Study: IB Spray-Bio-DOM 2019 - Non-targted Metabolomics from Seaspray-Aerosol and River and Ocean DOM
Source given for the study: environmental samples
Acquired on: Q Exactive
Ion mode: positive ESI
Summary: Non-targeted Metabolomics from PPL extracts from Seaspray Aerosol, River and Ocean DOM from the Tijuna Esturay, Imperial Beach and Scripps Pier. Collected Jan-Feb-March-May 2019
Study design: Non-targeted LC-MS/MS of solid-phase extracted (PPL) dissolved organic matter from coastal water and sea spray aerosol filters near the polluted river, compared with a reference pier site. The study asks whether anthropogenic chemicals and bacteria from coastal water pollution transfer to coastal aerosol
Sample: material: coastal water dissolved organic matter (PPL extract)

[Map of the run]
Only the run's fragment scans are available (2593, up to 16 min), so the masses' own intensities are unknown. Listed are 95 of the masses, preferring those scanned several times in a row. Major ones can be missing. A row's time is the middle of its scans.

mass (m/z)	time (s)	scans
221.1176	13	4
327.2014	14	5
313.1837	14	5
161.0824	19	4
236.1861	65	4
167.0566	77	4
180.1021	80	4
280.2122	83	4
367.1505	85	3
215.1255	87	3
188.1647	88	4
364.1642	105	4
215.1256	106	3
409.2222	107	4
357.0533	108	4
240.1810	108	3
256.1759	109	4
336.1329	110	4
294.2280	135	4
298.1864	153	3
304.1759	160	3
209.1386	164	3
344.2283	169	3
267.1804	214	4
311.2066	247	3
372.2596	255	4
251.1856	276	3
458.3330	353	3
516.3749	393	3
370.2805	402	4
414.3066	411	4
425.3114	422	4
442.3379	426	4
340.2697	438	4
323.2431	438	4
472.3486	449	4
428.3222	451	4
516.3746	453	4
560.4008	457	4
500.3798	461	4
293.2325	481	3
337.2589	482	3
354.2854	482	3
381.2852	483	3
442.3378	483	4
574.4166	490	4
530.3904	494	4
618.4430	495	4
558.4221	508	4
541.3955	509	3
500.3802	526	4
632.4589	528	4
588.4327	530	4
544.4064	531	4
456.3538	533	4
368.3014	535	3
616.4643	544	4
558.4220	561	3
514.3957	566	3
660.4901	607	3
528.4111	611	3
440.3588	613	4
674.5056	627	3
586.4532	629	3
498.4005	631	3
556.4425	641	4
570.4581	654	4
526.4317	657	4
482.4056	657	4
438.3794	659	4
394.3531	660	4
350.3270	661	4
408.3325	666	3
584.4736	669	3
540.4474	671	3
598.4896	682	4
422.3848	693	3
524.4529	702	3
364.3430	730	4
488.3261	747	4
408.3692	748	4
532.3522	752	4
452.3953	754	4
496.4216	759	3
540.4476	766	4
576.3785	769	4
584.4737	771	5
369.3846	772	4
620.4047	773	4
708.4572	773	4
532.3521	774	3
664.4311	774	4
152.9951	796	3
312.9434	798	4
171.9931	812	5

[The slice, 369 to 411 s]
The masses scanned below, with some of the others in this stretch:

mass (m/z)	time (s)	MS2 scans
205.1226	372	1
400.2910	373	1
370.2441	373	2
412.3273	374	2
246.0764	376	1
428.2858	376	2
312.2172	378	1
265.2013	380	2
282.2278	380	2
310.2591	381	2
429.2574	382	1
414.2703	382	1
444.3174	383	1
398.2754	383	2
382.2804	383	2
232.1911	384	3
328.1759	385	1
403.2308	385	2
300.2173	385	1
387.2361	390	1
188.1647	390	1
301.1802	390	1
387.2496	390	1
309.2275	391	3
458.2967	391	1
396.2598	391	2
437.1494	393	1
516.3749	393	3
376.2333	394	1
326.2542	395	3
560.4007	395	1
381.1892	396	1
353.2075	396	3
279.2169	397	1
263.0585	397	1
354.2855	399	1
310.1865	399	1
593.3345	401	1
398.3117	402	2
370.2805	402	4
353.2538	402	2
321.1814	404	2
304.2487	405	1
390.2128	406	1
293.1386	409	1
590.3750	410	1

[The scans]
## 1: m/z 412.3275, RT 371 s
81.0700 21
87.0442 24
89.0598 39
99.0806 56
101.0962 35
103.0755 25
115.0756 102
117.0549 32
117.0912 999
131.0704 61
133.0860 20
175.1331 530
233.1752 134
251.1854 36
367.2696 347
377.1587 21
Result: Best ion formula, uncertain: C20H46NO7+. (p = 0.59).
Fragment ions: 99.0806: C6H11O+; 115.0756: C6H11O2+; 117.0912: C6H13O2+; 131.0704: C6H11O3+; 175.1331: C9H19O3+; 367.2696: C18H39O7+ loss of C2H7N
Structure candidates for C20H42O7 [M+NH4]+, most likely first: CCOCC(C)OCC(C)OCC(C)OCC(C)OCC(C)OCC(C)O, p=0.32; CCOC(C)COC(C)COC(C)COC(C)COC(C)COC(C)CO, p=0.15; not listed, p=0.53

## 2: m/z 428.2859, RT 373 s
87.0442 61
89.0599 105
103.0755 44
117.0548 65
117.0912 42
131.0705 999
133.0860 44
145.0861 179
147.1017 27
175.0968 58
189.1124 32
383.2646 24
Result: C19H42NO9+; most likely C19H38O9 as [M+NH4]+. No structure assigned. (p = 0.84).
Fragment ions: 87.0442: C4H7O2+; 89.0599: C4H9O2+; 103.0755: C5H11O2+; 117.0548: C5H9O3+; 117.0912: C6H13O2+; 131.0705: C6H11O3+; 145.0861: C7H13O3+; 175.0968: C8H15O4+
Structure candidates for C19H38O9 [M+NH4]+, most likely first: COC(=O)CCOCCOCCOCCOCCOCCOCCOC(C)C, p=0.18; CCOCCOCCOCCOCCOCCOCCOCCC(=O)OCC, p=0.14; not listed, p=0.68

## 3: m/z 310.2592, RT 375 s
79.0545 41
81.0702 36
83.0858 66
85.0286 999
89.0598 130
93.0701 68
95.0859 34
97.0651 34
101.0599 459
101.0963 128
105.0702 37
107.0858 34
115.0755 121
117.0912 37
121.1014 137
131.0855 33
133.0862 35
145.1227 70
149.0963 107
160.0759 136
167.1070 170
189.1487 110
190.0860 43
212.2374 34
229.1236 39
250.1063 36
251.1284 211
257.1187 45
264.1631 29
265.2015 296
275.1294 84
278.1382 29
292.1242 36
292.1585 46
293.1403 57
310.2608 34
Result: Neutral losses: C2H7N to 265.2015. Fragments with one fitting formula: 101.0963 C6H13O+, 101.0599 C5H9O2+, 93.0701 C7H9+, 89.0598 C4H9O2+, 85.0286 C4H5O2+, 83.0858 C6H11+.

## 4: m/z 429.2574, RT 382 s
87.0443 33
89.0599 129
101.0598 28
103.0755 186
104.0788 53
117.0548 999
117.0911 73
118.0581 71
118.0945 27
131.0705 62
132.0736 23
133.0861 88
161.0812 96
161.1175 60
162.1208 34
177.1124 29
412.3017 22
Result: Fragments with one fitting formula: 161.1175 C8H17O3+, 161.0812 C7H13O4+, 131.0705 C6H11O3+, 117.0911 C6H13O2+, 117.0548 C5H9O3+, 103.0755 C5H11O2+, 89.0599 C4H9O2+.

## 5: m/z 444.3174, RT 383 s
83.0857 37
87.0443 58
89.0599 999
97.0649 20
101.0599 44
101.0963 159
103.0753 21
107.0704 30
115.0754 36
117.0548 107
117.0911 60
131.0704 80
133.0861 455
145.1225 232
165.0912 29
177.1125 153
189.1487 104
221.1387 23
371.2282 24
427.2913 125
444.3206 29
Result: C20H46NO9+; most likely C20H42O9 as [M+NH4]+. No structure assigned. (p = 0.99). Class: Organooxygen compounds.
Fragment ions: 87.0443: C4H7O2+; 89.0599: C4H9O2+; 101.0599: C5H9O2+; 101.0963: C6H13O+; 117.0548: C5H9O3+; 117.0911: C6H13O2+; 131.0704: C6H11O3+; 145.1225: C8H17O2+; 177.1125: C8H17O4+; 189.1487: C10H21O3+; 427.2913: C20H43O9+ loss of NH3; 444.3206: C20H46NO9+ precursor

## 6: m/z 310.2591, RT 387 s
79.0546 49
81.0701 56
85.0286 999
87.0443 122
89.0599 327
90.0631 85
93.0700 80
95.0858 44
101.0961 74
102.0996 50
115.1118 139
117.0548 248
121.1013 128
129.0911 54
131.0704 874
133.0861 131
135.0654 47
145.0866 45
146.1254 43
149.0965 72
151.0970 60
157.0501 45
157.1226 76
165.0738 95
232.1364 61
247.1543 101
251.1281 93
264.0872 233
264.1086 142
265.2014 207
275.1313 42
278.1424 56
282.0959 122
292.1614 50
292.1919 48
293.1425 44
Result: Neutral losses: C2H7N to 265.2014. Fragments with one fitting formula: 151.0970 C6H15O4+, 101.0961 C6H13O+, 93.0700 C7H9+, 89.0599 C4H9O2+, 87.0443 C4H7O2+, 85.0286 C4H5O2+, 81.0701 C6H9+.

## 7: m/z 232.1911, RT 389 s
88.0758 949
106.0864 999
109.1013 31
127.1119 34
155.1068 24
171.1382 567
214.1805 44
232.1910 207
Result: [M+H]+ of C12H25NO3, probably N,N-bis(2-hydroxyethyl)octanamide, CCCCCCCC(=O)N(CCO)CCO. (p = 0.78). Class: Fatty Acyls.
Fragment ions: 88.0758: C4H10NO+; 106.0864: C4H12NO2+ (piece *N(CCO)CCO); 171.1382: C10H19O2+ loss of C2H7NO; 214.1805: C12H24NO2+ loss of H2O; 232.1910: C12H26NO3+ precursor
Structure candidates for C12H25NO3 [M+H]+, most likely first: N,N-bis(2-hydroxyethyl)octanamide, CCCCCCCC(=O)N(CCO)CCO, p=0.78; not listed, p=0.22

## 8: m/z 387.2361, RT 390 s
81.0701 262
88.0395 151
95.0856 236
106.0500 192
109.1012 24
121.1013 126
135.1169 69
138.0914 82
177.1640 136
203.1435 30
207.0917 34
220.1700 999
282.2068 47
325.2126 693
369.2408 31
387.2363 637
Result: Ion formula C18H36NaO7+; adduct and structure open. Another ion of the same compound would help confirm this. Some main peaks are unassigned, so the spectrum may be mixed.

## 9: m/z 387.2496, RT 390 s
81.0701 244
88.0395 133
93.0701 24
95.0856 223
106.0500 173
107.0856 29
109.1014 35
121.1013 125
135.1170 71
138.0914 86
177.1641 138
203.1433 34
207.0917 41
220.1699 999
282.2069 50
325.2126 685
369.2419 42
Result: [M+H]+ of C19H34N2O6, probably O=C(NC1CCC(CC2CCC(NC(=O)OCCO)CC2)CC1)OCCO. (p = 0.72).
Fragment ions: 81.0701: C6H9+; 88.0395: C3H6NO2+; 95.0856: C7H11+; 106.0500: C3H8NO3+; 121.1013: C9H13+; 135.1170: C10H15+; 138.0914: C8H12NO+; 177.1641: C13H21+; 207.0917: C14H11N2+; 220.1699: C14H22NO+; 282.2069: C16H28NO3+ (piece *C1CCC(CC2CCC(NC(=O)OCCO)CC2)CC1); 325.2126: C17H29N2O4+ (piece *C(=O)NC1CCC(CC2CCC(NC(=O)OCCO)CC2)CC1)
Structure candidates for C19H34N2O6 [M+H]+, most likely first: O=C(NC1CCC(CC2CCC(NC(=O)OCCO)CC2)CC1)OCCO, p=0.72; not listed, p=0.28

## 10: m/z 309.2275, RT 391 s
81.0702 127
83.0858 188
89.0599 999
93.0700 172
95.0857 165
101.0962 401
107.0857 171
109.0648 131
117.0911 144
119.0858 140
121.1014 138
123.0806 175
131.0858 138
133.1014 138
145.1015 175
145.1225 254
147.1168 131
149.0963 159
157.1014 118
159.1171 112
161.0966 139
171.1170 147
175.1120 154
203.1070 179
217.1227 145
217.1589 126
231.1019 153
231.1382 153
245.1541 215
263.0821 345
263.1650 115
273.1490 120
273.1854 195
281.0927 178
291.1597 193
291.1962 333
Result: Best ion formula, uncertain: C15H33O6+. (p = 0.56).
Fragment ions: 81.0702: C6H9+; 83.0858: C6H11+; 89.0599: C4H9O2+; 93.0700: C7H9+; 95.0857: C7H11+; 101.0962: C6H13O+; 107.0857: C8H11+; 109.0648: C7H9O+; 117.0911: C6H13O2+; 119.0858: C9H11+; 121.1014: C9H13+; 123.0806: C8H11O+; 131.0858: C10H11+; 145.1015: C11H13+; 145.1225: C8H17O2+; 147.1168: C11H15+; 149.0963: C10H13O+; 157.1014: C12H13+; 159.1171: C12H15+; 161.0966: C11H13O+

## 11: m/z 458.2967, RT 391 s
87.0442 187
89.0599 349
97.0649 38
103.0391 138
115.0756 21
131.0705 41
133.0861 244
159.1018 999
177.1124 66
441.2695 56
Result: Tentatively CCCCOC(=O)COCCOCCOCCOCCOCCOCCOCCO (C20H40O10, [M+NH4]+). (p = 0.57). Class: Carboxylic acids and derivatives.
Fragment ions: 87.0442: C4H7O2+; 89.0599: C4H9O2+; 103.0391: C4H7O3+; 131.0705: C6H11O3+; 159.1018: C8H15O3+; 177.1124: C8H17O4+; 441.2695: C20H41O10+ loss of NH3
Structure candidates for C20H40O10 [M+NH4]+, most likely first: CCCCOC(=O)COCCOCCOCCOCCOCCOCCOCCO, p=0.57; not listed, p=0.43

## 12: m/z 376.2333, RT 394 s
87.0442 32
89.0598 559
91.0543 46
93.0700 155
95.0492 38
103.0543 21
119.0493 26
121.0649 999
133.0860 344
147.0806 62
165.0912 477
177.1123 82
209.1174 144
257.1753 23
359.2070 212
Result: [M+NH4]+ of C18H30O7, probably OCCOCCOCCOCCOCCOCCOc1ccccc1. (p = 0.78). Class: Phenol ethers.
Fragment ions: 89.0598: C4H9O2+ (piece *CCOCCO); 91.0543: C7H7+; 93.0700: C7H9+; 121.0649: C8H9O+ (piece *CCOc1ccccc1); 147.0806: C10H11O+; 165.0912: C10H13O2+ (piece *CCOCCOc1ccccc1); 177.1123: C8H17O4+ (piece *CCOCCOCCOCCO); 359.2070: C18H31O7+ loss of NH3
Structure candidates for C18H30O7 [M+NH4]+, most likely first: OCCOCCOCCOCCOCCOCCOc1ccccc1, p=0.78; not listed, p=0.22

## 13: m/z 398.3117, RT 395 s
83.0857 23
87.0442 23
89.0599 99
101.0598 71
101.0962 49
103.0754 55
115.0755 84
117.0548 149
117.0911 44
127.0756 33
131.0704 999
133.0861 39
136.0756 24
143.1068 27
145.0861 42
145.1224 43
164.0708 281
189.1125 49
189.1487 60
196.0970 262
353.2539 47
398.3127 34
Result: Best ion formula, uncertain: C19H44NO7+. This spectrum alone may not be enough to confirm it. (p = 0.60).
Fragment ions: 89.0599: C4H9O2+; 101.0598: C5H9O2+; 101.0962: C6H13O+; 103.0754: C5H11O2+; 115.0755: C6H11O2+; 117.0548: C5H9O3+; 117.0911: C6H13O2+; 131.0704: C6H11O3+; 145.0861: C7H13O3+; 145.1224: C8H17O2+; 189.1125: C9H17O4+; 189.1487: C10H21O3+; 353.2539: C17H37O7+ loss of C2H7N; 398.3127: C19H44NO7+ precursor
Structure candidates for C19H40O7 [M+NH4]+, most likely first: CCCCOCCOCCOCCOCCOCCOCCOCCC, p=0.13; not listed, p=0.87

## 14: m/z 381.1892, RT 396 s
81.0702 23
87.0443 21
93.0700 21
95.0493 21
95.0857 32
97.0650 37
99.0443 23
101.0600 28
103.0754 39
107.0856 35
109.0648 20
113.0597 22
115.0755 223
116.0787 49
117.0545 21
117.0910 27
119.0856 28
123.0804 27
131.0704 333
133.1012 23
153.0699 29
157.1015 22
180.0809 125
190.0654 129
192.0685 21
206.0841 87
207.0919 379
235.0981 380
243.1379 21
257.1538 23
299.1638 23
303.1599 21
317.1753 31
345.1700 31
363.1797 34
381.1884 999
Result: Appears at about the same time as scan 12, and the two masses fit one molecule, C18H30O7, as [M+NH4]+ there and [M+Na]+ here. The ion is then C18H30NaO7+.

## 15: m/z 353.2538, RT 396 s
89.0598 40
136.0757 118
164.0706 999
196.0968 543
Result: Ion formula C17H37O7+; adduct and structure open. A better scan would help confirm this. Some main peaks are unassigned, so the spectrum may be mixed.

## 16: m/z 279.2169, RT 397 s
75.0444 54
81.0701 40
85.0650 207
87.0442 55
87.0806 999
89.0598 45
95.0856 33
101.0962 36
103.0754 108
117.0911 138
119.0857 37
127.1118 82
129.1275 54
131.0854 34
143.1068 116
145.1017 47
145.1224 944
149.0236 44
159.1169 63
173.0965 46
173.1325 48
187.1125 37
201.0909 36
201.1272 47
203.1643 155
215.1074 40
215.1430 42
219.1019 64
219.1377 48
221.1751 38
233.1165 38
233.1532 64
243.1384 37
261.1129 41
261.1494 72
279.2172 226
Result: Tentatively CCOCC(C)OCC(C)OCC(C)OCC(C)O or a related isomer (C14H30O5, [M+H]+). (p = 0.50). Class: Organooxygen compounds.
Fragment ions: 75.0444: C3H7O2+; 81.0701: C6H9+; 85.0650: C5H9O+; 87.0442: C4H7O2+; 87.0806: C5H11O+; 89.0598: C4H9O2+; 103.0754: C5H11O2+; 117.0911: C6H13O2+; 127.1118: C8H15O+; 129.1275: C8H17O+; 143.1068: C8H15O2+; 145.1017: C11H13+; 145.1224: C8H17O2+; 203.1643: C11H23O3+ loss of C3H8O2; 279.2172: C14H31O5+ precursor
Structure candidates for C14H30O5 [M+H]+, most likely first: CCOCC(C)OCC(C)OCC(C)OCC(C)O, p=0.37; 2-[2-[2-(2-ethoxypropoxy)propoxy]propoxy]propan-1-ol, CCOC(C)COC(C)COC(C)COC(C)CO, p=0.11; not listed, p=0.52

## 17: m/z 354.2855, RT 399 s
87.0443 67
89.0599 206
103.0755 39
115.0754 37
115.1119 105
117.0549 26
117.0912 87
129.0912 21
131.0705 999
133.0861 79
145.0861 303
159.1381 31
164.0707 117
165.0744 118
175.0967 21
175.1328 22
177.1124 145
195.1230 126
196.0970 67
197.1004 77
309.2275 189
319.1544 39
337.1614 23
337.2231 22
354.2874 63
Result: Best ion formula, uncertain: C17H40NO6+. This spectrum alone may not be enough to confirm it. (p = 0.73).
Fragment ions: 87.0443: C4H7O2+; 89.0599: C4H9O2+; 115.1119: C7H15O+; 117.0912: C6H13O2+; 131.0705: C6H11O3+; 145.0861: C7H13O3+; 177.1124: C8H17O4+; 195.1230: C8H19O5+; 309.2275: C15H33O6+ loss of C2H7N; 354.2874: C17H40NO6+ precursor

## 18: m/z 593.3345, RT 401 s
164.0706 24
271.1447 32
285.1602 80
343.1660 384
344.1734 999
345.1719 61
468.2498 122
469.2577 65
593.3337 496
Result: C33H45N4O6+; most likely C33H44N4O6 as [M+H]+. No structure assigned. (p = 0.74). Class: Tetrapyrroles and derivatives.
Fragment ions: 285.1602: C17H21N2O2+; 343.1660: C19H23N2O4+; 344.1734: C19H24N2O4+•; 468.2498: C26H34N3O5+; 593.3337: C33H45N4O6+ precursor
Structure candidates for C33H44N4O6 [M+H]+, most likely first: CCC1=C(C)C(Cc2[nH]c(C=C3N=C(CC4NC(=O)C(C)C4CC)C(C)=C3CCC(=O)O)c(CCC(=O)O)c2C)NC1=O (in silico), p=0.16; not listed, p=0.84

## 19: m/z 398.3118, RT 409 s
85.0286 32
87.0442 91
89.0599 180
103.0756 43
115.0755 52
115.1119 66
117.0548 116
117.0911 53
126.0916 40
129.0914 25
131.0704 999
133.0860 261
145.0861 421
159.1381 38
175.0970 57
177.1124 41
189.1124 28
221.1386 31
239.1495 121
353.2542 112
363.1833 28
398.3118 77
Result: Best ion formula, uncertain: C19H44NO7+. (p = 0.51).
Fragment ions: 87.0442: C4H7O2+; 89.0599: C4H9O2+; 103.0756: C5H11O2+; 115.0755: C6H11O2+; 115.1119: C7H15O+; 117.0548: C5H9O3+; 117.0911: C6H13O2+; 131.0704: C6H11O3+; 145.0861: C7H13O3+; 175.0970: C8H15O4+; 177.1124: C8H17O4+; 239.1495: C10H23O6+; 353.2542: C17H37O7+ loss of C2H7N; 398.3118: C19H44NO7+ precursor

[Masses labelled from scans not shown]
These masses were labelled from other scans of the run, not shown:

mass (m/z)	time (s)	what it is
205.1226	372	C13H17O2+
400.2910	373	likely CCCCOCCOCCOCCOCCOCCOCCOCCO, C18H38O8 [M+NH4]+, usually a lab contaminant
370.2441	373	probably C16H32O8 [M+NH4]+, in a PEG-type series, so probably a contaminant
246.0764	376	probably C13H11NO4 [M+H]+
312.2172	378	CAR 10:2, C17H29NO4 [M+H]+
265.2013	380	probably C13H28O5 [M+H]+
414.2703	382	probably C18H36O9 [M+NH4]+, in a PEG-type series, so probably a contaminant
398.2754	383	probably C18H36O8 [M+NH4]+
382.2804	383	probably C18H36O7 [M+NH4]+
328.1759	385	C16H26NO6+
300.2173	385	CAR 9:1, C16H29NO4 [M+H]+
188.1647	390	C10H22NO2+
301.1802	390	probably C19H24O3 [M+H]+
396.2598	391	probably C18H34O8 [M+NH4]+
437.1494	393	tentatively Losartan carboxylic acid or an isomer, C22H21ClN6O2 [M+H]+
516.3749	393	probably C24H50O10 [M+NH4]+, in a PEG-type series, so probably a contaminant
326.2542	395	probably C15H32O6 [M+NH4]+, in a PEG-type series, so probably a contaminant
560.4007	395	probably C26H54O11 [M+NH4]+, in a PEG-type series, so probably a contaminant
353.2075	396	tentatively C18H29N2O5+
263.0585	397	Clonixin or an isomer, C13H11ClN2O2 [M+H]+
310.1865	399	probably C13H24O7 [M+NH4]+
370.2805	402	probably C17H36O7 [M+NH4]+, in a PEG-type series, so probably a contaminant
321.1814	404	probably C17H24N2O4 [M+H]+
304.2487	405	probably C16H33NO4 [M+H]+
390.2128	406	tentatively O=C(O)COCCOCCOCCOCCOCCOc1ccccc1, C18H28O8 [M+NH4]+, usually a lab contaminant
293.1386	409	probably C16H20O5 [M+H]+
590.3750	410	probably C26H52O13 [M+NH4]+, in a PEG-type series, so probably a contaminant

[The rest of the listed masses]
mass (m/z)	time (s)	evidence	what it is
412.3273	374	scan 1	tentatively C20H46NO7+
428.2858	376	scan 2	probably C19H38O9 [M+NH4]+
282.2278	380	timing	probably [M+NH4]+ of the molecule that gives 265.2013 (C13H28O5)
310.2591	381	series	likely a PEG-type polymer or detergent, one of a series with steps of C2H4O
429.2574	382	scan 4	unknown
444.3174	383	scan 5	probably C20H42O9 [M+NH4]+
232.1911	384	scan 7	likely N,N-bis(2-hydroxyethyl)octanamide, C12H25NO3 [M+H]+, usually a lab contaminant
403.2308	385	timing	probably [M+Na]+ of the molecule that gives 398.2754 (C18H36O8)
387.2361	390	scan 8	probably C18H36NaO7+ (the spectrum may be mixed)
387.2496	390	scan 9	likely O=C(NC1CCC(CC2CCC(NC(=O)OCCO)CC2)CC1)OCCO, C19H34N2O6 [M+H]+, usually a lab contaminant
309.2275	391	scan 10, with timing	probably [M+H]+ of the molecule that gives 326.2542 (C15H32O6), in a PEG-type series, so probably a contaminant
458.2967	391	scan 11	tentatively CCCCOC(=O)COCCOCCOCCOCCOCCOCCOCCO, C20H40O10 [M+NH4]+, usually a lab contaminant
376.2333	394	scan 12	likely OCCOCCOCCOCCOCCOCCOc1ccccc1, C18H30O7 [M+NH4]+, usually a lab contaminant
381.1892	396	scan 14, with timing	probably [M+Na]+ of the molecule that gives 376.2333 (likely OCCOCCOCCOCCOCCOCCOc1ccccc1), usually a lab contaminant
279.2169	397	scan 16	tentatively CCOCC(C)OCC(C)OCC(C)OCC(C)O or an isomer, C14H30O5 [M+H]+, usually a lab contaminant
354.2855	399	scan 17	tentatively C17H40NO6+, in a PEG-type series, so probably a contaminant
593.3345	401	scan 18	probably C33H44N4O6 [M+H]+
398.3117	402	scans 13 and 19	tentatively C19H44NO7+, in a PEG-type series, so probably a contaminant
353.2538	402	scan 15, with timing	probably [M+H]+ of the molecule that gives 370.2805 (C17H36O7), in a PEG-type series, so probably a contaminant

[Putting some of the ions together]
- At 380 s, 2 masses probably come from one molecule, C13H28O5: 265.2013 [M+H]+ and 282.2278 [M+NH4]+.
- At 383 s, 2 masses probably come from one molecule, C18H36O8: 398.2754 [M+NH4]+ and 403.2308 [M+Na]+.
- At 394 s, 2 masses probably come from one molecule, likely OCCOCCOCCOCCOCCOCCOc1ccccc1 (C18H30O7), usually a lab contaminant: 376.2333 [M+NH4]+ and 381.1892 [M+Na]+.
- At 395 s, 2 masses probably come from one molecule, C15H32O6, in a PEG-type series, so probably a contaminant: 326.2542 [M+NH4]+ and 309.2275 [M+H]+.
- At 402 s, 2 masses probably come from one molecule, C17H36O7, in a PEG-type series, so probably a contaminant: 370.2805 [M+NH4]+ and 353.2538 [M+H]+.